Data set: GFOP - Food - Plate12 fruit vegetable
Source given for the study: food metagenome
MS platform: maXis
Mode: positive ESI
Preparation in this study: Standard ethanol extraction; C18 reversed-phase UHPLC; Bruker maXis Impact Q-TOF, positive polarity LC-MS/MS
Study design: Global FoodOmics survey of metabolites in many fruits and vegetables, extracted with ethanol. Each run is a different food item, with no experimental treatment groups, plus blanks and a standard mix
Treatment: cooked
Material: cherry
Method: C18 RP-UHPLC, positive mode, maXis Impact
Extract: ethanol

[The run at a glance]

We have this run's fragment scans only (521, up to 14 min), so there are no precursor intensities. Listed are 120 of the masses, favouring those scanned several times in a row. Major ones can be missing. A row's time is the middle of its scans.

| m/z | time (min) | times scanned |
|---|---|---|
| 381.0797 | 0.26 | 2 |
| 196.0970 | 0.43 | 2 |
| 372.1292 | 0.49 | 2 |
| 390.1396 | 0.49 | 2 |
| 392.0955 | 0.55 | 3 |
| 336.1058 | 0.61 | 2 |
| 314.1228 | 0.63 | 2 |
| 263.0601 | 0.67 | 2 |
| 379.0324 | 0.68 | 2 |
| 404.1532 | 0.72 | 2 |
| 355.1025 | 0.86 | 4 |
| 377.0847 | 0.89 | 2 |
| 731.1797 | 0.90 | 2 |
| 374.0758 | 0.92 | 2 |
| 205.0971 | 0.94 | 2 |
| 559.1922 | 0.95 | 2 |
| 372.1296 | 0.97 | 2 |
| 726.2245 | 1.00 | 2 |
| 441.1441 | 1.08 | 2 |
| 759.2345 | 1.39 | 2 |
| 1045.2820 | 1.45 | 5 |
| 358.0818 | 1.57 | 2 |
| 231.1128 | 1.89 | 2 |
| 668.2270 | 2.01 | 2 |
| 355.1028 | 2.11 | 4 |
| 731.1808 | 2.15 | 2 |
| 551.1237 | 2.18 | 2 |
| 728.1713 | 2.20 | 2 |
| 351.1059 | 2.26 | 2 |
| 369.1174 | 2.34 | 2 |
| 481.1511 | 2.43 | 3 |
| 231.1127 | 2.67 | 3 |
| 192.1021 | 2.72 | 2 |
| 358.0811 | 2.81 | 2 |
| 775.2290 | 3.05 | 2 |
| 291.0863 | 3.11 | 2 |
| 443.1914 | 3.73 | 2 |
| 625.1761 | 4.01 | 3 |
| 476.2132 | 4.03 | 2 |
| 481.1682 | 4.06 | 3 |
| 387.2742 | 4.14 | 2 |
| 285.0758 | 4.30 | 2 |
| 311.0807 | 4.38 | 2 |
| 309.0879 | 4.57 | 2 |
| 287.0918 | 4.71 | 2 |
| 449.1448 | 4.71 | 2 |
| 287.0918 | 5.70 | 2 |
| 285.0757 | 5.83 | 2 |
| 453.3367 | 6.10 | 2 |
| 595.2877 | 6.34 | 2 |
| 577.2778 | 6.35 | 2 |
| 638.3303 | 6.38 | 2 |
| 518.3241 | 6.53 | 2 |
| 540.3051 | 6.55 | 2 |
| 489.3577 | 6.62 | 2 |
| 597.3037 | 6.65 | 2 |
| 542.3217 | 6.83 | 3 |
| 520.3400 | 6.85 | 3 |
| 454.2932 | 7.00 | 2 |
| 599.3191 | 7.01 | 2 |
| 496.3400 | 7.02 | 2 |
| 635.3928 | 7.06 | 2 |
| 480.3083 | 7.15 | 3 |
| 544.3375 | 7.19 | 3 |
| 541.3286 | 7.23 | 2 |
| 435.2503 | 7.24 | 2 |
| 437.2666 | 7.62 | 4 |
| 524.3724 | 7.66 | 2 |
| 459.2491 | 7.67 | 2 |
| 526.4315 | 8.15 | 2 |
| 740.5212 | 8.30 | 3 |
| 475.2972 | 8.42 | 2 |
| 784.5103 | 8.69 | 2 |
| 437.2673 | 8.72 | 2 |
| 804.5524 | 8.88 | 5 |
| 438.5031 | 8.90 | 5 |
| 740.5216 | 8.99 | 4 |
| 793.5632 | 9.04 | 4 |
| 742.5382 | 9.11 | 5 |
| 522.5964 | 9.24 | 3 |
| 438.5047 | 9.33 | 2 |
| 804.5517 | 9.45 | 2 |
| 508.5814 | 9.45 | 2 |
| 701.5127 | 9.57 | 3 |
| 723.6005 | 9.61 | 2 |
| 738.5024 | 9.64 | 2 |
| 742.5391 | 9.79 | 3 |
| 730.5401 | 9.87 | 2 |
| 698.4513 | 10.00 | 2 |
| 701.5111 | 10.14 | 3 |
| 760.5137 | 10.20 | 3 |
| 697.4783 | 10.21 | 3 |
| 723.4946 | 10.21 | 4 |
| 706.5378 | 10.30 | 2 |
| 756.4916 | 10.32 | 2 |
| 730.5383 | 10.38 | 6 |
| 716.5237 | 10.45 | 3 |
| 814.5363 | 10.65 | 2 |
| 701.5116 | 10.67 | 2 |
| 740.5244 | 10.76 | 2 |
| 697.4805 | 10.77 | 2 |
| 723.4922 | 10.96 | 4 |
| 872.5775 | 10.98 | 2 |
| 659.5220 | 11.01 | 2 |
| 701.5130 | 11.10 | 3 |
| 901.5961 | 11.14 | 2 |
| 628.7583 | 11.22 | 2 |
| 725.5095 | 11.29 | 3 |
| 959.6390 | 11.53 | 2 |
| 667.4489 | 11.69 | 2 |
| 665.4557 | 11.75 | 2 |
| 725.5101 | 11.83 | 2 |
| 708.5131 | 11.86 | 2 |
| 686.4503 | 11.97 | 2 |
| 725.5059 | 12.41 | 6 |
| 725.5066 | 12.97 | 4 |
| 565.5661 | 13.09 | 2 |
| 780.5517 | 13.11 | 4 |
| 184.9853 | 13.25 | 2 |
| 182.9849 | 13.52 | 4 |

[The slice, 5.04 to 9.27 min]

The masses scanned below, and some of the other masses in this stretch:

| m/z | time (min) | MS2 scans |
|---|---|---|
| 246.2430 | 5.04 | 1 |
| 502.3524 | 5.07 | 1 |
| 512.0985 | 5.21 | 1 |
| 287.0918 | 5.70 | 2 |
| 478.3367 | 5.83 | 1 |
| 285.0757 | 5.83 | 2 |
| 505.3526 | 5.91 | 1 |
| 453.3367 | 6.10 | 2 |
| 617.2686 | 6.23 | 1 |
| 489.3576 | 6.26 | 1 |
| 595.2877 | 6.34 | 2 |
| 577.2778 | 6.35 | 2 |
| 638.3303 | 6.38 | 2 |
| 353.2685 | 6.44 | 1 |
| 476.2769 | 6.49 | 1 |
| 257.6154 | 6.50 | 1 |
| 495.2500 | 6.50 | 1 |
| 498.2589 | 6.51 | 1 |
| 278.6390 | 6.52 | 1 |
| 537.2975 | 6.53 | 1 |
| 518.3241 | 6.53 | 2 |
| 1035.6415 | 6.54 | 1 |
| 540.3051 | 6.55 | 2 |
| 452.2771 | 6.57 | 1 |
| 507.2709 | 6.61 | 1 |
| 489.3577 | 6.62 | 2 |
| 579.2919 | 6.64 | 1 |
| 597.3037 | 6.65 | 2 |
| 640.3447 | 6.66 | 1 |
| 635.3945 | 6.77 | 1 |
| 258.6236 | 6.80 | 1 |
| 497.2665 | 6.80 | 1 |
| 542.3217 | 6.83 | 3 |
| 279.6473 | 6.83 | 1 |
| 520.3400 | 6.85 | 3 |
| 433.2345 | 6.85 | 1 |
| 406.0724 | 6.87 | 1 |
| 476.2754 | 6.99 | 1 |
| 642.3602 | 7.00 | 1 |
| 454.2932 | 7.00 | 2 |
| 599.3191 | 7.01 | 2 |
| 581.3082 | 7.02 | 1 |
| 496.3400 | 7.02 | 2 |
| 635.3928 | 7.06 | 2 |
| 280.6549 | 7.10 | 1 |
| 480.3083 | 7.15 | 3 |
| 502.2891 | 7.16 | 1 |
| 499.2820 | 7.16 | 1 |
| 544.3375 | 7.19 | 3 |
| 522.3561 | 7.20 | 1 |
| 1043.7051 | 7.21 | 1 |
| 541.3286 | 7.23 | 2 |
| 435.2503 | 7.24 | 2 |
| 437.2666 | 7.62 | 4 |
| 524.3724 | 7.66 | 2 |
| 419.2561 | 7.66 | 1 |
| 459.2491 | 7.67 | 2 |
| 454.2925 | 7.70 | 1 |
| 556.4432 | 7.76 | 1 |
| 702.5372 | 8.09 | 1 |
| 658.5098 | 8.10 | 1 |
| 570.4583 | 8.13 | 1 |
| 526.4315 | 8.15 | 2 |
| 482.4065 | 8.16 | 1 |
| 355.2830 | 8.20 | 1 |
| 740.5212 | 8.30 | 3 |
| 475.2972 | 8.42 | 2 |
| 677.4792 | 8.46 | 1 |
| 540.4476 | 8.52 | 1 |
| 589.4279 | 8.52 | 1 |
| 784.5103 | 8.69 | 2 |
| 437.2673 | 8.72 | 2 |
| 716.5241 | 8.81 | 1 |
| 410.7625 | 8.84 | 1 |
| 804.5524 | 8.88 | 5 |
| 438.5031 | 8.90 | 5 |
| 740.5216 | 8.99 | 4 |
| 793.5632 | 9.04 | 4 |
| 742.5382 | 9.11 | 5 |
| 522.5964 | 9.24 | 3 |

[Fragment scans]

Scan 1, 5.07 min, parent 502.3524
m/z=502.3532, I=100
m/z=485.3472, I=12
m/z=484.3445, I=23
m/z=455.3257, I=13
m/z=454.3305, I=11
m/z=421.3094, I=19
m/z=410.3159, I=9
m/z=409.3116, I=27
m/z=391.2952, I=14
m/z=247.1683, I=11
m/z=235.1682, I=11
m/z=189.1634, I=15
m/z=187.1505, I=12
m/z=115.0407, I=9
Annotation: Tentative composition C30H48NO5+.
Assigned peaks:
- 502.3532 = C30H48NO5+ (precursor)
- 454.3305 = C29H44NO3+ (CH4O2 lost)
- 421.3094 = C29H41O2+
- 409.3116 = C28H41O2+ (C2H7NO3 lost)
- 247.1683 = C16H23O2+
- 235.1682 = C15H23O2+
- 189.1634 = C14H21+
- 115.0407 = C8H5N+•

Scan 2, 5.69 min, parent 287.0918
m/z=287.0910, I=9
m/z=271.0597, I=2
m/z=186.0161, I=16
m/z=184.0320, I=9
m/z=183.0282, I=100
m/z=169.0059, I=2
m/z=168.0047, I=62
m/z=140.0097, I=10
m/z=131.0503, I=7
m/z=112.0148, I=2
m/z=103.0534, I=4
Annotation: Neutral formula C16H14O5 ([M+H]+); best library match Dihydrooroxylin A, SMILES C1(=O)CC(c2ccccc2)Oc2cc(O)c(OC)c(O)c21. Stereochemistry is not determined. (Phenylpropanoids and polyketides / Flavonoids).
Assigned peaks:
- 287.0910 = C16H15O5+ (precursor)
- 271.0597 = C15H11O5+ (CH4 lost)
- 183.0282 = C8H7O5+
- 168.0047 = C7H4O5+•
- 103.0534 = C8H7+

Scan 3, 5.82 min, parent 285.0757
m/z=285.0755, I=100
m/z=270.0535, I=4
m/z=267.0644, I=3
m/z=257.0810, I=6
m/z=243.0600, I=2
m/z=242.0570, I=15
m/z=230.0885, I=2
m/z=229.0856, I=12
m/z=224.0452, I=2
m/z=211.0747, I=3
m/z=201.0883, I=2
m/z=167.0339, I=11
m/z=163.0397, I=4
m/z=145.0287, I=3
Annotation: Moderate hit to Prunetin, COc1cc(O)c2c(=O)c(-c3ccc(O)cc3)coc2c1; C16H12O5 as [M+H]+. The formula is firmer than the structure. (Isoflavonoids).
Assigned peaks:
- 285.0755 = C16H13O5+ (precursor)
- 267.0644 = C16H11O4+ (H2O lost)
- 257.0810 = C15H13O4+ (CO lost)
- 242.0570 = C14H10O4+•
- 229.0856 = C14H13O3+ (C2O2 lost)
- 211.0747 = C14H11O2+ (C2H2O3 lost)
- 167.0339 = C8H7O4+
- 163.0397 = C9H7O3+
- 145.0287 = C9H5O2+

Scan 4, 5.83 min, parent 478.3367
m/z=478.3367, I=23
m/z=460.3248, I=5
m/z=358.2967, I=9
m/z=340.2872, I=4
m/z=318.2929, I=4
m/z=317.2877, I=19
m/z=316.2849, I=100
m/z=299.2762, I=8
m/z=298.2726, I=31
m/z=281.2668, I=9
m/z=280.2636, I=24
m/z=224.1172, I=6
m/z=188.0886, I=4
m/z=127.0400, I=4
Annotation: C24H48NO8+; most likely C24H47NO8 as [M+H]+. No structure assigned.
Assigned peaks:
- 478.3367 = C24H48NO8+ (precursor)
- 460.3248 = C24H46NO7+ (H2O lost)
- 316.2849 = C18H38NO3+
- 298.2726 = C18H36NO2+
- 280.2636 = C18H34NO+

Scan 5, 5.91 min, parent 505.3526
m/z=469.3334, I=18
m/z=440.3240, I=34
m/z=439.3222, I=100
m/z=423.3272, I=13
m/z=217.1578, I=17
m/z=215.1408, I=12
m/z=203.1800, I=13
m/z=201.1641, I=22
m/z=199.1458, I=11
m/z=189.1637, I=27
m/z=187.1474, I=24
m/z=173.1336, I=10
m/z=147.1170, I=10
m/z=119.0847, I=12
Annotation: C30H49O6+; most likely C30H48O6 as [M+H]+. No structure assigned.
Assigned peaks:
- 439.3222 = C29H43O3+
- 423.3272 = C29H43O2+
- 217.1578 = C15H21O+
- 203.1800 = C15H23+
- 201.1641 = C15H21+
- 189.1637 = C14H21+
- 187.1474 = C14H19+
- 147.1170 = C11H15+
- 119.0847 = C9H11+

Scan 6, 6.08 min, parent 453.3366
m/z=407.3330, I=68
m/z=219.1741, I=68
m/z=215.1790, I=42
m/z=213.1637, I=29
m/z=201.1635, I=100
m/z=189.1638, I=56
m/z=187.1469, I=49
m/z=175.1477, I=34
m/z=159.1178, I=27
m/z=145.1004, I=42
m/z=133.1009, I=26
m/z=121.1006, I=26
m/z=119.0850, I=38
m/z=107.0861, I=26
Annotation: The ion is C30H45O3+. Class: Prenol lipids.
Assigned peaks:
- 219.1741 = C15H23O+
- 215.1790 = C16H23+
- 213.1637 = C16H21+
- 201.1635 = C15H21+
- 189.1638 = C14H21+
- 175.1477 = C13H19+
- 145.1004 = C11H13+
- 133.1009 = C10H13+
- 121.1006 = C9H13+
- 119.0850 = C9H11+
- 107.0861 = C8H11+

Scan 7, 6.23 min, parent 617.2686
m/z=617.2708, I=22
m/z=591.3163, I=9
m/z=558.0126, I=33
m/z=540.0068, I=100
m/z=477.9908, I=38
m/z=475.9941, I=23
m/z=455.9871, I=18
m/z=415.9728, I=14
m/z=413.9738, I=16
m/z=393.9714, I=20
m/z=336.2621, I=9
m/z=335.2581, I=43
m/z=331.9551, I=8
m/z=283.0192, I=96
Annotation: The ion is C27H47NaO12P+. Some main peaks are unassigned, so the spectrum may be mixed.

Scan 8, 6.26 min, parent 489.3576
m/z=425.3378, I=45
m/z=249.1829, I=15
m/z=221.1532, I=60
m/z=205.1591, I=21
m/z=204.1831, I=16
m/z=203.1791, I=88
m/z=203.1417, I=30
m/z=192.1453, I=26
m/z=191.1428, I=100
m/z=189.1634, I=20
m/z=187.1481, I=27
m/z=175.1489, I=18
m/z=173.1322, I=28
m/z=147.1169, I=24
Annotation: [M+H]+ of C30H48O5; a weak lead is bayogenin, CC1(C)CCC2(C(=O)O)CCC3(C)C(=CCC4C5(C)CC(O)C(O)C(C)(CO)C5CCC43C)C2C1 or something close to it.
Structure candidates for C30H48O5 [M+H]+, most likely first:
- 0.33 bayogenin, CC1(C)CCC2(C(=O)O)CCC3(C)C(=CCC4C5(C)CC(O)C(O)C(C)(CO)C5CCC43C)C2C1
- 0.21 Asiatic Acid, CC1CCC2(C(=O)O)CCC3(C)C(=CCC4C5(C)CC(O)C(O)C(C)(CO)C5CCC43C)C2C1C
- 0.03 CC1CCC2(C(=O)O)CCC3(C)C(=CCC4C5(CO)CC(O)C(O)C(C)(C)C5CCC43C)C2C1C
- 0.43 other
Assigned peaks:
- 221.1532 = C14H21O2+
- 205.1591 = C14H21O+
- 203.1791 = C15H23+
- 191.1428 = C13H19O+
- 189.1634 = C14H21+
- 187.1481 = C14H19+
- 175.1489 = C13H19+
- 173.1322 = C13H17+
- 147.1169 = C11H15+

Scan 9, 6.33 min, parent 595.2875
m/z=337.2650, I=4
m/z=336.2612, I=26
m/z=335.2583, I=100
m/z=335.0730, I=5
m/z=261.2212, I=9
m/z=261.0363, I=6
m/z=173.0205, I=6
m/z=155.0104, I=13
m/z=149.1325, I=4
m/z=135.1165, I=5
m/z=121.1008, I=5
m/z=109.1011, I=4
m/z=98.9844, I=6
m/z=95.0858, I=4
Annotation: Probably LPI 18:3, C27H47O12P, as [M+H]+.
Assigned peaks:
- 335.2583 = C21H35O3+
- 335.0730 = C9H20O11P+
- 261.2212 = C18H29O+
- 261.0363 = C6H14O9P+
- 173.0205 = C3H10O6P+
- 155.0104 = C3H8O5P+
- 135.1165 = C10H15+
- 121.1008 = C9H13+
- 98.9844 = H4O4P+

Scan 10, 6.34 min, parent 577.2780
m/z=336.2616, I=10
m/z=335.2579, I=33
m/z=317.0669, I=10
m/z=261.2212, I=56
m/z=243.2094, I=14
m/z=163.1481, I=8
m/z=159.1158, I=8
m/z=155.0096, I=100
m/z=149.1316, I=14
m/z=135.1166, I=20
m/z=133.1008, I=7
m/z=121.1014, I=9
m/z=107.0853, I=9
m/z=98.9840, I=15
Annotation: Appears at about the same time as scan 9, and the two masses fit one molecule, C27H47O12P, as [M+H]+ there and [M+H-H2O]+ here. That would make the ion C27H46O11P+.
Assigned peaks:
- 335.2579 = C21H35O3+
- 317.0669 = C16H13O7+
- 261.2212 = C18H29O+
- 243.2094 = C18H27+
- 163.1481 = C12H19+
- 159.1158 = C12H15+
- 155.0096 = C3H8O5P+
- 149.1316 = C11H17+
- 135.1166 = C10H15+
- 133.1008 = C10H13+
- 121.1014 = C9H13+
- 107.0853 = C8H11+
- 98.9840 = H4O4P+

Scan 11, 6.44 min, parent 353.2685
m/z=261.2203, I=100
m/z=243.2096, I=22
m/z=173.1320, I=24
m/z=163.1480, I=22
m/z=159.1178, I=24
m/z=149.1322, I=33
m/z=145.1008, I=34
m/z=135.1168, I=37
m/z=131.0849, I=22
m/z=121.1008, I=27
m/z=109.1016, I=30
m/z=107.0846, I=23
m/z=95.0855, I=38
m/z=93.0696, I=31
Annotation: The ion is C21H37O4+. Class: Fatty Acyls.
Assigned peaks:
- 261.2203 = C18H29O+ (C3H8O3 lost)
- 243.2096 = C18H27+
- 173.1320 = C13H17+
- 163.1480 = C12H19+
- 149.1322 = C11H17+
- 145.1008 = C11H13+
- 135.1168 = C10H15+
- 131.0849 = C10H11+
- 121.1008 = C9H13+
- 109.1016 = C8H13+
- 107.0846 = C8H11+
- 95.0855 = C7H11+
- 93.0696 = C7H9+

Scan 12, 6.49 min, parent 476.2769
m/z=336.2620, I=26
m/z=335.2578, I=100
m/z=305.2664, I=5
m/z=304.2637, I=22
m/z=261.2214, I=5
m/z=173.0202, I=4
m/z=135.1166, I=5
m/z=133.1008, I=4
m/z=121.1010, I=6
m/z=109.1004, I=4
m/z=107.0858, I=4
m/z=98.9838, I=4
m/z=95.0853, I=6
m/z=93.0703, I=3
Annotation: Fragments are those of a lysophosphatidylethanolamine. Mass fits LPE 18:3, C23H42NO7P, as [M+H]+.
Assigned peaks:
- 335.2578 = C21H35O3+
- 304.2637 = C20H34NO+
- 261.2214 = C18H29O+
- 173.0202 = C3H10O6P+
- 135.1166 = C10H15+
- 133.1008 = C10H13+
- 121.1010 = C9H13+
- 107.0858 = C8H11+
- 95.0853 = C7H11+

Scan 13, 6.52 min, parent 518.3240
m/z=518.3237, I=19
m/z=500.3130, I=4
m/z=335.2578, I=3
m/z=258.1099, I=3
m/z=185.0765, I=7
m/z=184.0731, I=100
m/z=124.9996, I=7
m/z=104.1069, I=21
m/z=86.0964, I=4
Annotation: Fragments are those of a lysophosphatidylcholine. Mass fits LPC 18:3, C26H48NO7P, as [M+H]+. The chain is known only by its carbons and double bonds.
Assigned peaks:
- 518.3237 = C26H49NO7P+ (precursor)
- 500.3130 = C26H47NO6P+ (H2O lost)
- 184.0731 = C5H15NO4P+
- 124.9996 = C2H6O4P+
- 104.1069 = C5H14NO+
- 86.0964 = C5H12N+

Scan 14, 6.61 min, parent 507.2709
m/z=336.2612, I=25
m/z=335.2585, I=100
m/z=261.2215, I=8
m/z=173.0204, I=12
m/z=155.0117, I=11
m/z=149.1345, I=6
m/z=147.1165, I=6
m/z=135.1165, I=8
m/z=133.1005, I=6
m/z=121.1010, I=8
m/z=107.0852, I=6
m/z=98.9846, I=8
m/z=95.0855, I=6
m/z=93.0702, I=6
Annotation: Probably LPG 18:3, C24H43O9P, as [M+H]+.
Assigned peaks:
- 335.2585 = C21H35O3+
- 261.2215 = C18H29O+
- 173.0204 = C3H10O6P+
- 147.1165 = C11H15+
- 135.1165 = C10H15+
- 133.1005 = C10H13+
- 121.1010 = C9H13+
- 107.0852 = C8H11+
- 98.9846 = H4O4P+
- 95.0855 = C7H11+
- 93.0702 = C7H9+

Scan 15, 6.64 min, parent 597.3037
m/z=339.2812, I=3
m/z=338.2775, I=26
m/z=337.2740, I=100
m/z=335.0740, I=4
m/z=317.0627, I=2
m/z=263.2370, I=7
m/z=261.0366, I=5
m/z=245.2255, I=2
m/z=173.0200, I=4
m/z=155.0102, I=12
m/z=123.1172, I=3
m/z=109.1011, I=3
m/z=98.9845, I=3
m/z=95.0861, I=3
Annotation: Tentatively the lipid LPI 18:2 (C27H49O12P, [M+H]+).
Assigned peaks:
- 337.2740 = C21H37O3+
- 263.2370 = C18H31O+
- 261.0366 = C6H14O9P+
- 155.0102 = C3H8O5P+

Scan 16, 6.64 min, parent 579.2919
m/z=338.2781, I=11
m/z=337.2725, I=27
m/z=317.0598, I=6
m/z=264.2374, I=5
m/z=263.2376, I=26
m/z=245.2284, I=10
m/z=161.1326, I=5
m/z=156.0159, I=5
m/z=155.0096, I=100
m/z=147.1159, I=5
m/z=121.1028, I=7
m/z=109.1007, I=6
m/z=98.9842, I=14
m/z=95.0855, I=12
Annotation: Elutes with scan 15, and the two masses fit one molecule, C27H49O12P, as [M+H]+ there and [M+H-H2O]+ here. That would make the ion C27H48O11P+.
Assigned peaks:
- 337.2725 = C21H37O3+
- 263.2376 = C18H31O+
- 161.1326 = C12H17+
- 155.0096 = C3H8O5P+
- 147.1159 = C11H15+
- 109.1007 = C8H13+
- 98.9842 = H4O4P+
- 95.0855 = C7H11+

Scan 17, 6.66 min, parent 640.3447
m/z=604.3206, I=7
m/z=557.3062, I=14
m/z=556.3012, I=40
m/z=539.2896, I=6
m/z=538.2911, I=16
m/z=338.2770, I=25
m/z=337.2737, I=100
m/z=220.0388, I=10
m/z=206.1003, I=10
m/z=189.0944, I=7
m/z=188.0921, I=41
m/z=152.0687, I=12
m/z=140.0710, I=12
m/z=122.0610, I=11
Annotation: C29H55NO12P+; most likely C29H54NO12P as [M+H]+. No structure assigned. Class: Glycerophospholipids.
Structure candidates for C29H54NO12P [M+H]+, most likely first:
- 0.44 CCCCCC=CCC=CCCCCCCCC(=O)OCC(O)COP(=O)(O)OCCNCC1(O)OCC(O)C(O)C1O
- 0.27 CCCCCC=CCC=CCCCCCCCC(=O)OC(CO)COP(=O)(O)OCCNCC1(O)OCC(O)C(O)C1O
- 0.06 Hexosyl LPE 18:2, CCCCCC=CCC=CCCCCCCCC(=O)OC(CO)COP(=O)(O)OCCNC1OC(CO)C(O)C(O)C1O
- 0.23 other
Assigned peaks:
- 556.3012 = C28H47NO8P+
- 538.2911 = C28H45NO7P+
- 337.2737 = C21H37O3+
- 188.0921 = C8H14NO4+
- 140.0710 = C7H10NO2+

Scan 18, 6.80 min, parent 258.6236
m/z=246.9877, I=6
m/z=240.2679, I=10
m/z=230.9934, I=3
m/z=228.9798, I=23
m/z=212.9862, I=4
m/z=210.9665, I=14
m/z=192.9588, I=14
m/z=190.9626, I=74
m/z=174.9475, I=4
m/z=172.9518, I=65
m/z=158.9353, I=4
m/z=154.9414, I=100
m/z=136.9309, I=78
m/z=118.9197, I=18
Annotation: Likely inorganic or metal-containing ion.

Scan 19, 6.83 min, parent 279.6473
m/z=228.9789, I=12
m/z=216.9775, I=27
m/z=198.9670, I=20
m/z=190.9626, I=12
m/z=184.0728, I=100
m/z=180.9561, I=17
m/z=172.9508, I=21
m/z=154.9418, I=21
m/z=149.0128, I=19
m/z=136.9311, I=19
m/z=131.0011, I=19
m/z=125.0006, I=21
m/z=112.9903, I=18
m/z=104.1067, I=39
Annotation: Not annotated.

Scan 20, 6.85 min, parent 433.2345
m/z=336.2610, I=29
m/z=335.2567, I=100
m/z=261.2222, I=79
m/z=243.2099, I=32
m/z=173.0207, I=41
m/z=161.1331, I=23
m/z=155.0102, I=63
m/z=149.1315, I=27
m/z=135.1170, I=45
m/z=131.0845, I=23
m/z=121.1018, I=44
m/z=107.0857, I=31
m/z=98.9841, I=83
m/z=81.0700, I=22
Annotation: C21H38O7P+; most likely C21H37O7P as [M+H]+. No structure assigned. Class: Glycerophospholipids.
Assigned peaks:
- 335.2567 = C21H35O3+ (H3PO4 lost)
- 261.2222 = C18H29O+
- 243.2099 = C18H27+
- 173.0207 = C3H10O6P+
- 161.1331 = C12H17+
- 155.0102 = C3H8O5P+
- 149.1315 = C11H17+
- 135.1170 = C10H15+
- 131.0845 = C10H11+
- 121.1018 = C9H13+
- 107.0857 = C8H11+
- 98.9841 = H4O4P+
- 81.0700 = C6H9+

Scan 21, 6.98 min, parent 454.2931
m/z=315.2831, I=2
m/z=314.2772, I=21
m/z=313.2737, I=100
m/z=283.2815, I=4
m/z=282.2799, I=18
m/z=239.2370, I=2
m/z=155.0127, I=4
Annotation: lysophosphatidylethanolamine; LPE 16:0; C21H44NO7P; [M+H]+.
Assigned peaks:
- 313.2737 = C19H37O3+
- 282.2799 = C18H36NO+

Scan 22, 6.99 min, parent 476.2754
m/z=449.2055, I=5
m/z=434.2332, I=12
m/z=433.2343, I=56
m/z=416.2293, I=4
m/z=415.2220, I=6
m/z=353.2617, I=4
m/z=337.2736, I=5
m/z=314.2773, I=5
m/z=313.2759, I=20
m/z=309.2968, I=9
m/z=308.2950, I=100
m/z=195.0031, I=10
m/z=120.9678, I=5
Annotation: Elutes with scan 21, and the two masses fit one molecule, C21H44NO7P, as [M+H]+ there and [M+Na]+ here. Probably LPE 16:0, C21H44NO7P, as [M+Na]+.
Assigned peaks:
- 433.2343 = C19H39NaO7P+ (C2H5N lost)
- 415.2220 = C19H37NaO6P+ (C2H7NO lost)
- 308.2950 = C20H38NO+
- 195.0031 = C3H9NaO6P+
- 120.9678 = C2H2O4P+

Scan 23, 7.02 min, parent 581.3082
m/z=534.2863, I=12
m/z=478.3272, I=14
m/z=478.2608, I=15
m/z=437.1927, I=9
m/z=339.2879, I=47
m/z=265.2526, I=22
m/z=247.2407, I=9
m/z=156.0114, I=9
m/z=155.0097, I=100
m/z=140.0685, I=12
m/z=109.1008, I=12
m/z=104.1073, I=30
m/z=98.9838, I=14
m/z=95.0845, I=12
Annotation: Tentatively the lipid LPI 18:1 (C27H51O12P, [M+H-H2O]+).
Assigned peaks:
- 437.1927 = C19H34O9P+
- 339.2879 = C21H39O3+
- 265.2526 = C18H33O+
- 247.2407 = C18H31+
- 155.0097 = C3H8O5P+
- 109.1008 = C8H13+
- 98.9838 = H4O4P+
- 95.0845 = C7H11+

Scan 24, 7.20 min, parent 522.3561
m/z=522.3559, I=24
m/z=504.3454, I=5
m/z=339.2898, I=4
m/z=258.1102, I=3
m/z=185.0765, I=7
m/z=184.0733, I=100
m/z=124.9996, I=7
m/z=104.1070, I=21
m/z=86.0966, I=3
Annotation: Fragments are those of a lysophosphatidylcholine. Mass fits LPC 18:1, C26H52NO7P, as [M+H]+. The chain is known only by its carbons and double bonds.
Assigned peaks:
- 522.3559 = C26H53NO7P+ (precursor)
- 504.3454 = C26H51NO6P+ (H2O lost)
- 339.2898 = C21H39O3+
- 184.0733 = C5H15NO4P+
- 124.9996 = C2H6O4P+
- 104.1070 = C5H14NO+

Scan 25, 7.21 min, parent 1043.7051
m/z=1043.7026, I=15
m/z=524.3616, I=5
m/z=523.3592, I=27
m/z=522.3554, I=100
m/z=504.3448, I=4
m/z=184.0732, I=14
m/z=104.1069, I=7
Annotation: Appears at about the same time as scan 24, and together they fit one molecule, C26H52NO7P, as [M+H]+ there and [2M+H]+ here. The ion is then C52H105N2O14P2+.

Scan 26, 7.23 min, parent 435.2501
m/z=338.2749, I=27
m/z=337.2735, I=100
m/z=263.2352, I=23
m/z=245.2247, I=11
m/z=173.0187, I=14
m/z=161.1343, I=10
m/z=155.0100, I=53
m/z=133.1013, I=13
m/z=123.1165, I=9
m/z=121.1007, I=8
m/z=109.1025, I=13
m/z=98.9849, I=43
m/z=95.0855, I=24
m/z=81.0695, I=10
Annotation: Tentatively the lipid LPA 18:2 (C21H39O7P, [M+H]+).
Assigned peaks:
- 337.2735 = C21H37O3+ (H3PO4 lost)
- 155.0100 = C3H8O5P+
- 133.1013 = C10H13+
- 123.1165 = C9H15+
- 121.1007 = C9H13+
- 98.9849 = H4O4P+
- 95.0855 = C7H11+
- 81.0695 = C6H9+

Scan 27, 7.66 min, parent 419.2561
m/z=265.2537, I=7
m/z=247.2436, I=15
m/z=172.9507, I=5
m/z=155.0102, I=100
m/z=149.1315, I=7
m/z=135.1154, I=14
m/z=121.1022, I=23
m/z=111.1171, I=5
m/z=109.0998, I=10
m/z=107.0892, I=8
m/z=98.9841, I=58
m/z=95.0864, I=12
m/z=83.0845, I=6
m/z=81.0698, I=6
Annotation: Tentatively the lipid LPA 18:1 (C21H41O7P, [M+H-H2O]+). Another ion of the same compound would help confirm this.
Assigned peaks:
- 155.0102 = C3H8O5P+
- 149.1315 = C11H17+
- 111.1171 = C8H15+
- 98.9841 = H4O4P+
- 95.0864 = C7H11+
- 83.0845 = C6H11+
- 81.0698 = C6H9+

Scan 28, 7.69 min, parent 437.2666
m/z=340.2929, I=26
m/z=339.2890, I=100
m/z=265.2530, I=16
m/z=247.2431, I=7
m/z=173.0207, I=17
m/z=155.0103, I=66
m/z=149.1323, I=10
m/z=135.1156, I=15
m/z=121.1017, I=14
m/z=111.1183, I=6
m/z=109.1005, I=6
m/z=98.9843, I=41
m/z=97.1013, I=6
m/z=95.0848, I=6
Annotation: Elutes with scan 27, and together they fit one molecule, C21H41O7P, as [M+H-H2O]+ there and [M+H]+ here. C21H41O7P, seen as [M+H]+: LPA 18:1. Double-bond position and branching are not determined. Belongs to lysophosphatidic acid.
Assigned peaks:
- 339.2890 = C21H39O3+ (H3PO4 lost)
- 265.2530 = C18H33O+
- 247.2431 = C18H31+
- 173.0207 = C3H10O6P+
- 155.0103 = C3H8O5P+
- 149.1323 = C11H17+
- 121.1017 = C9H13+
- 109.1005 = C8H13+
- 98.9843 = H4O4P+
- 97.1013 = C7H13+
- 95.0848 = C7H11+

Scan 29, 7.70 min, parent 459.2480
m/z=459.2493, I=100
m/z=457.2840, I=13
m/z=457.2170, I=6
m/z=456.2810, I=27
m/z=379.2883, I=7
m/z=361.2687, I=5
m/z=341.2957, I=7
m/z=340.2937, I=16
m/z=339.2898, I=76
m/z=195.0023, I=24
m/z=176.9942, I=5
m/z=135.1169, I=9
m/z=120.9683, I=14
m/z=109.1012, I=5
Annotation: Comes out with scan 28, and together they fit one molecule, C21H41O7P, as [M+H]+ there and [M+Na]+ here. So this ion is probably C21H41NaO7P+.

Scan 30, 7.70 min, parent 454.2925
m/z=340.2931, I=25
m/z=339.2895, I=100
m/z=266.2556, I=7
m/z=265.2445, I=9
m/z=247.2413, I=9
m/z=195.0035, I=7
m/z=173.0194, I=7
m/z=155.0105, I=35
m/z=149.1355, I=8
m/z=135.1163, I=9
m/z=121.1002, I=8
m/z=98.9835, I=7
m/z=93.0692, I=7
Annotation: Appears at about the same time as scan 28, and together they fit one molecule, C21H41O7P, as [M+H]+ there and [M+NH4]+ here. So this ion is probably C21H45NO7P+.

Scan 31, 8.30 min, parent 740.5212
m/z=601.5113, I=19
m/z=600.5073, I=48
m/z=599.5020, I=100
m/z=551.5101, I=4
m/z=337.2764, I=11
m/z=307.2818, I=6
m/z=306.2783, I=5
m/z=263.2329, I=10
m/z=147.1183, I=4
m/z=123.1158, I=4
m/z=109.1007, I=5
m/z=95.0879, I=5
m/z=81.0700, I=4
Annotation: PE 36:4, C41H74NO8P, [M+H]+; phosphatidylethanolamine by its class-specific fragments.
Assigned peaks:
- 599.5020 = C39H67O4+
- 337.2764 = C24H35N+•
- 306.2783 = C20H36NO+
- 123.1158 = C9H15+
- 109.1007 = C8H13+

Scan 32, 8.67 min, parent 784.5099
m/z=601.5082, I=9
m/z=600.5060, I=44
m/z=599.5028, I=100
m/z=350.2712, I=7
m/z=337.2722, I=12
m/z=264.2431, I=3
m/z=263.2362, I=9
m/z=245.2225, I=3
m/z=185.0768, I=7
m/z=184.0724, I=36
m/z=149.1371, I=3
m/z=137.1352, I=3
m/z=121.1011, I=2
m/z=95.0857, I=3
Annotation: Fragments are those of a phosphatidylserine. Mass fits PS 36:4, C42H74NO10P, as [M+H]+. Only the total of carbons and double bonds is known.
Assigned peaks:
- 599.5028 = C39H67O4+
- 337.2722 = C21H37O3+
- 263.2362 = C18H31O+

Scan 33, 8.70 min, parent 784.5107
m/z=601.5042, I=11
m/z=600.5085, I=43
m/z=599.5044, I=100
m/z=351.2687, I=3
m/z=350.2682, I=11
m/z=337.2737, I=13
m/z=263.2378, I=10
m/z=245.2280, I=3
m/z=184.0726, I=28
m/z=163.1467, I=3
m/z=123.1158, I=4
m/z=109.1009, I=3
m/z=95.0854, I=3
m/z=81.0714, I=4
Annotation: Fragments are those of a phosphatidylserine. Mass fits PS 36:4, C42H74NO10P, as [M+H]+.
Assigned peaks:
- 601.5042 = C35H69O7+
- 599.5044 = C39H67O4+
- 350.2682 = C21H36NO3+
- 337.2737 = C21H37O3+
- 263.2378 = C18H31O+

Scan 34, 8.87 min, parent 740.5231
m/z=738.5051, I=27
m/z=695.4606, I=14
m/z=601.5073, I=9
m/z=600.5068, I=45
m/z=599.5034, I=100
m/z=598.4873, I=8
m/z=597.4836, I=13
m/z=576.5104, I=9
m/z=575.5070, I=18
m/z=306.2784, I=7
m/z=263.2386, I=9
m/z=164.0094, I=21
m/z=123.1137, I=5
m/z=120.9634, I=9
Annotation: Fragments are those of a phosphatidylethanolamine. Mass fits PE 36:4, C41H74NO8P, as [M+H]+.
Assigned peaks:
- 695.4606 = C39H68O8P+ (C2H7N lost)
- 599.5034 = C39H67O4+
- 597.4836 = C32H70O7P+
- 575.5070 = C40H65NO+•
- 306.2784 = C20H36NO+

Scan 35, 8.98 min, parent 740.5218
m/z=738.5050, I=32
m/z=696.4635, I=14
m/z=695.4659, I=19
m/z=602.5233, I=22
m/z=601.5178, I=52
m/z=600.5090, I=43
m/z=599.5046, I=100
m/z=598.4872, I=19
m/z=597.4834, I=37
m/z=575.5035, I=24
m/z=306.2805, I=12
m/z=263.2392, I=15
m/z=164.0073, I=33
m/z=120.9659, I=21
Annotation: Level 3: PE 36:4 | C41H74NO8P | [M+H]+.
Assigned peaks:
- 695.4659 = C39H68O8P+ (C2H7N lost)
- 601.5178 = C39H69O4+
- 599.5046 = C39H67O4+
- 597.4834 = C32H70O7P+
- 575.5035 = C37H67O4+

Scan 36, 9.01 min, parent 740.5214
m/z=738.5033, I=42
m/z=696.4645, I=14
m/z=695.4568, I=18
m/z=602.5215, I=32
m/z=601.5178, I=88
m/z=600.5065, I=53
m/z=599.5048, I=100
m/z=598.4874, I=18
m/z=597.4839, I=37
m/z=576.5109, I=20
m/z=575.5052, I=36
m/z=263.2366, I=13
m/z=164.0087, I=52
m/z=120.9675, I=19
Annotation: PE 36:4, C41H74NO8P, [M+H]+; phosphatidylethanolamine by its class-specific fragments.
Assigned peaks:
- 601.5178 = C39H69O4+
- 599.5048 = C39H67O4+
- 597.4839 = C32H70O7P+
- 263.2366 = C18H31O+
- 120.9675 = C2H2O4P+

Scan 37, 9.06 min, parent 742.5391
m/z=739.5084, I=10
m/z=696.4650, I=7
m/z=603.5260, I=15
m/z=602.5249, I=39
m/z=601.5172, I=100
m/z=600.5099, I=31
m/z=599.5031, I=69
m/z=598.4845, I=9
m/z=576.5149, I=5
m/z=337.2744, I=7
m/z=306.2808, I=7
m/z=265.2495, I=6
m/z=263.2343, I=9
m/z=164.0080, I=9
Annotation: [M+H]+ of PE 36:3, C41H76NO8P (rule-based lipid annotation).
Assigned peaks:
- 602.5249 = C35H73NO4P+
- 601.5172 = C39H69O4+
- 600.5099 = C35H71NO4P+
- 599.5031 = C39H67O4+
- 598.4845 = C38H64NO4+
- 576.5149 = C40H66NO+
- 337.2744 = C21H37O3+

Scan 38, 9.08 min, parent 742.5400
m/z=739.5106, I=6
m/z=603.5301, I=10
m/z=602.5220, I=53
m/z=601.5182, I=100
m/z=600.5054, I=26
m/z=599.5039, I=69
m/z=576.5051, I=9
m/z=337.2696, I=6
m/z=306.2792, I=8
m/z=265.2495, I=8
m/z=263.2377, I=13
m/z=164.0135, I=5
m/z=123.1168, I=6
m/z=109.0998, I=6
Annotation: phosphatidylethanolamine; PE 36:3; C41H76NO8P; [M+H]+. Only the total of carbons and double bonds is known.
Assigned peaks:
- 601.5182 = C39H69O4+
- 599.5039 = C39H67O4+
- 306.2792 = C20H36NO+
- 263.2377 = C18H31O+
- 123.1168 = C9H15+

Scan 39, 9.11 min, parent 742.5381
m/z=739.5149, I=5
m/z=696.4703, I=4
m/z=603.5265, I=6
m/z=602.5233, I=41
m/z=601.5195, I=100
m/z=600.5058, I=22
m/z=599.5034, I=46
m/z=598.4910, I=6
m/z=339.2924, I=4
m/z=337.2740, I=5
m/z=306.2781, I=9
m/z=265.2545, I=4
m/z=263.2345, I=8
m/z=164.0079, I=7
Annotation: Lipid: PE 36:3 (C41H76NO8P, [M+H]+). Sum composition; the individual chains are not resolved.
Assigned peaks:
- 601.5195 = C39H69O4+
- 599.5034 = C39H67O4+
- 337.2740 = C21H37O3+
- 306.2781 = C20H36NO+

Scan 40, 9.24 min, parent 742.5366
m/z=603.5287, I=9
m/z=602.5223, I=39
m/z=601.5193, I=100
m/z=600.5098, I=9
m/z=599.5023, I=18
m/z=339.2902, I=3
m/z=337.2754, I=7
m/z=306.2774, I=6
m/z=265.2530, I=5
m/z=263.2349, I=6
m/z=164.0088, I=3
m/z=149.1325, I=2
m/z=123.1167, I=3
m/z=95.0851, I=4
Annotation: Fragments are those of a phosphatidylethanolamine. Mass fits PE 36:3, C41H76NO8P, as [M+H]+.
Assigned peaks:
- 601.5193 = C39H69O4+
- 600.5098 = C35H71NO4P+
- 599.5023 = C39H67O4+
- 306.2774 = C20H36NO+
- 265.2530 = C18H33O+
- 95.0851 = C7H11+

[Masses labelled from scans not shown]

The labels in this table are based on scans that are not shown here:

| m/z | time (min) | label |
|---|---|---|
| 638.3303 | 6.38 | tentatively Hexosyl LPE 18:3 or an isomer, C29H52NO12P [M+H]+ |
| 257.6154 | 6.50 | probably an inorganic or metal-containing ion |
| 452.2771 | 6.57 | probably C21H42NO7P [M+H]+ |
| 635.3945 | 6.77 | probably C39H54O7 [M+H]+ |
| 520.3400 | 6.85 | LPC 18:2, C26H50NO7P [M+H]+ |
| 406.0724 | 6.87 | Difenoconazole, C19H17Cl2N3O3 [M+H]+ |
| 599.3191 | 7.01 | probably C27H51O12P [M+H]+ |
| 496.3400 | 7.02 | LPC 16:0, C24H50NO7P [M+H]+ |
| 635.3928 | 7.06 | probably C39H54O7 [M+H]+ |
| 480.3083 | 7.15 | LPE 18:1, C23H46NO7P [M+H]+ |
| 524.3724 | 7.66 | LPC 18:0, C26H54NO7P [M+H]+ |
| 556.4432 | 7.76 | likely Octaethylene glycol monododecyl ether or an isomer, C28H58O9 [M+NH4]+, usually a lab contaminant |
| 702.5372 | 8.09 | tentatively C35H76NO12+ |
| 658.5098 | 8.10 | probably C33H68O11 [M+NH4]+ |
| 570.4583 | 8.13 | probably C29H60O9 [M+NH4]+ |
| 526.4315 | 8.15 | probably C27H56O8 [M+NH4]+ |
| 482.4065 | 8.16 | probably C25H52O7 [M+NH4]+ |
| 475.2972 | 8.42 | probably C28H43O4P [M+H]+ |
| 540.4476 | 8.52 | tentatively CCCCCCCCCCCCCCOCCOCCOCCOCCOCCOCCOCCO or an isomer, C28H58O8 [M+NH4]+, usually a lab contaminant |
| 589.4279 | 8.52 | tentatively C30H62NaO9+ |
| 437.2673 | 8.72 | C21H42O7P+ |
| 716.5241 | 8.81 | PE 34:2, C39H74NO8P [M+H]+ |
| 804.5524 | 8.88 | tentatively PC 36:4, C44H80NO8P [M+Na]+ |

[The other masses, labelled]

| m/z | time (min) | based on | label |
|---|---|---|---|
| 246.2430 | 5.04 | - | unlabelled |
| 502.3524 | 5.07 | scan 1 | tentatively C30H48NO5+ |
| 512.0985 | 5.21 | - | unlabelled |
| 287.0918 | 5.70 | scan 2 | putatively Dihydrooroxylin A, C16H14O5 [M+H]+ |
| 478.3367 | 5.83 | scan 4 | probably C24H47NO8 [M+H]+ |
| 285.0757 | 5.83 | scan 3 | tentatively Prunetin or an isomer, C16H12O5 [M+H]+ |
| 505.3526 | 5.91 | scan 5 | probably C30H48O6 [M+H]+ |
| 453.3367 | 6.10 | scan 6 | C30H45O3+ |
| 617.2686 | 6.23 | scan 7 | probably C27H47NaO12P+ (the spectrum may be mixed) |
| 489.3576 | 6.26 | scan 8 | tentatively bayogenin or an isomer, C30H48O5 [M+H]+ |
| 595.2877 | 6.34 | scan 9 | likely LPI 18:3, C27H47O12P [M+H]+ |
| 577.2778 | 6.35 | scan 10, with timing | probably [M+H-H2O]+ of the molecule that gives 595.2877 (likely LPI 18:3) |
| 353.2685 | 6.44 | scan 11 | C21H37O4+ |
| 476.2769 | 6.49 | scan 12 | LPE 18:3, C23H42NO7P [M+H]+ |
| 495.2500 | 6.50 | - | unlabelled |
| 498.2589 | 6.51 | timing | probably [M+Na]+ of the molecule that gives 476.2769 (LPE 18:3) |
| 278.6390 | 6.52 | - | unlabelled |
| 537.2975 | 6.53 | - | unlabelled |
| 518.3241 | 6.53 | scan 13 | LPC 18:3, C26H48NO7P [M+H]+ |
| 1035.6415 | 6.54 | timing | probably [2M+H]+ of the molecule that gives 518.3241 (LPC 18:3) |
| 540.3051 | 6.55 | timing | probably [M+Na]+ of the molecule that gives 518.3241 (LPC 18:3) |
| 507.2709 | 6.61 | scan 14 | likely LPG 18:3, C24H43O9P [M+H]+ |
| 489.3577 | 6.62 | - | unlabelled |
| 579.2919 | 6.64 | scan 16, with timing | probably [M+H-H2O]+ of the molecule that gives 597.3037 (tentatively LPI 18:2) |
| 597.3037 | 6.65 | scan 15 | tentatively LPI 18:2, C27H49O12P [M+H]+ |
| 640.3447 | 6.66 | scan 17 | probably C29H54NO12P [M+H]+ |
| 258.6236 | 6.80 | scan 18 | probably an inorganic or metal-containing ion |
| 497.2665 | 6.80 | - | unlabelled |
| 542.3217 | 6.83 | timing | probably [M+Na]+ of the molecule that gives 520.3400 (LPC 18:2) |
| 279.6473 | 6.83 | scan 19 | unlabelled |
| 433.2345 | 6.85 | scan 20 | probably C21H37O7P [M+H]+ |
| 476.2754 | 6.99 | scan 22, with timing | probably [M+Na]+ of the molecule that gives 454.2932 (LPE 16:0) |
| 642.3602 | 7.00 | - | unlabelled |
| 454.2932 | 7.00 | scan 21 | LPE 16:0, C21H44NO7P [M+H]+ |
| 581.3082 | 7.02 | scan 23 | tentatively LPI 18:1, C27H51O12P [M+H-H2O]+ |
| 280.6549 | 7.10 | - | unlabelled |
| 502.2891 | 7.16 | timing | probably [M+Na]+ of the molecule that gives 480.3083 (LPE 18:1) |
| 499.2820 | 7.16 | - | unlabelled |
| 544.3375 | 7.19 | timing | probably [M+Na]+ of the molecule that gives 522.3561 (LPC 18:1) |
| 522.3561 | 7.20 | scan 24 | LPC 18:1, C26H52NO7P [M+H]+ |
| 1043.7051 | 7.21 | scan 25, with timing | probably [2M+H]+ of the molecule that gives 522.3561 (LPC 18:1) |
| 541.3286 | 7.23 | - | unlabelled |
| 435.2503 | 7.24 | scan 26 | tentatively LPA 18:2, C21H39O7P [M+H]+ |
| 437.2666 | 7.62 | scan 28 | putatively LPA 18:1, C21H41O7P [M+H]+ |
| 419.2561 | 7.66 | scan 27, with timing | probably [M+H-H2O]+ of the molecule that gives 437.2666 (putatively LPA 18:1) |
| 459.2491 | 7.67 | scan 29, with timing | probably [M+Na]+ of the molecule that gives 437.2666 (putatively LPA 18:1) |
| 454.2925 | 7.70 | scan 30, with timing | probably [M+NH4]+ of the molecule that gives 437.2666 (putatively LPA 18:1) |
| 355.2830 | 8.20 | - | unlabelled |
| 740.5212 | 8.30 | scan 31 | PE 36:4, C41H74NO8P [M+H]+ |
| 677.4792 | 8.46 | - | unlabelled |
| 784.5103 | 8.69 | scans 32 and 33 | PS 36:4, C42H74NO10P [M+H]+ |
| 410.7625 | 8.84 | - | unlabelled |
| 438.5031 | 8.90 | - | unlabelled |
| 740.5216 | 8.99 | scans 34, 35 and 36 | PE 36:4, C41H74NO8P [M+H]+ |
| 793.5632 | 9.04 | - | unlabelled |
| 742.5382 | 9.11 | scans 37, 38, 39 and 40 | PE 36:3, C41H76NO8P [M+H]+ |
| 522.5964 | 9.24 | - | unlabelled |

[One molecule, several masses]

- At 6.34 min, 2 masses probably come from one molecule, likely LPI 18:3 (C27H47O12P): 595.2877 [M+H]+ and 577.2778 [M+H-H2O]+.
- At 6.49 min, 2 masses probably come from one molecule, LPE 18:3 (C23H42NO7P): 476.2769 [M+H]+ and 498.2589 [M+Na]+.
- At 6.53 min, 3 masses probably come from one molecule, LPC 18:3 (C26H48NO7P): 518.3241 [M+H]+, 540.3051 [M+Na]+ and 1035.6415 [2M+H]+.
- At 6.65 min, 2 masses probably come from one molecule, tentatively LPI 18:2 (C27H49O12P): 597.3037 [M+H]+ and 579.2919 [M+H-H2O]+.
- At 6.85 min, 2 masses probably come from one molecule, LPC 18:2 (C26H50NO7P): 520.3400 [M+H]+ and 542.3217 [M+Na]+.
- At 7.00 min, 2 masses probably come from one molecule, LPE 16:0 (C21H44NO7P): 454.2932 [M+H]+ and 476.2754 [M+Na]+.
- At 7.15 min, 2 masses probably come from one molecule, LPE 18:1 (C23H46NO7P): 480.3083 [M+H]+ and 502.2891 [M+Na]+.
- At 7.20 min, 3 masses probably come from one molecule, LPC 18:1 (C26H52NO7P): 522.3561 [M+H]+, 544.3375 [M+Na]+ and 1043.7051 [2M+H]+.
- At 7.62 min, 4 masses probably come from one molecule, putatively LPA 18:1 (C21H41O7P): 437.2666 [M+H]+, 459.2491 [M+Na]+, 454.2925 [M+NH4]+ and 419.2561 [M+H-H2O]+.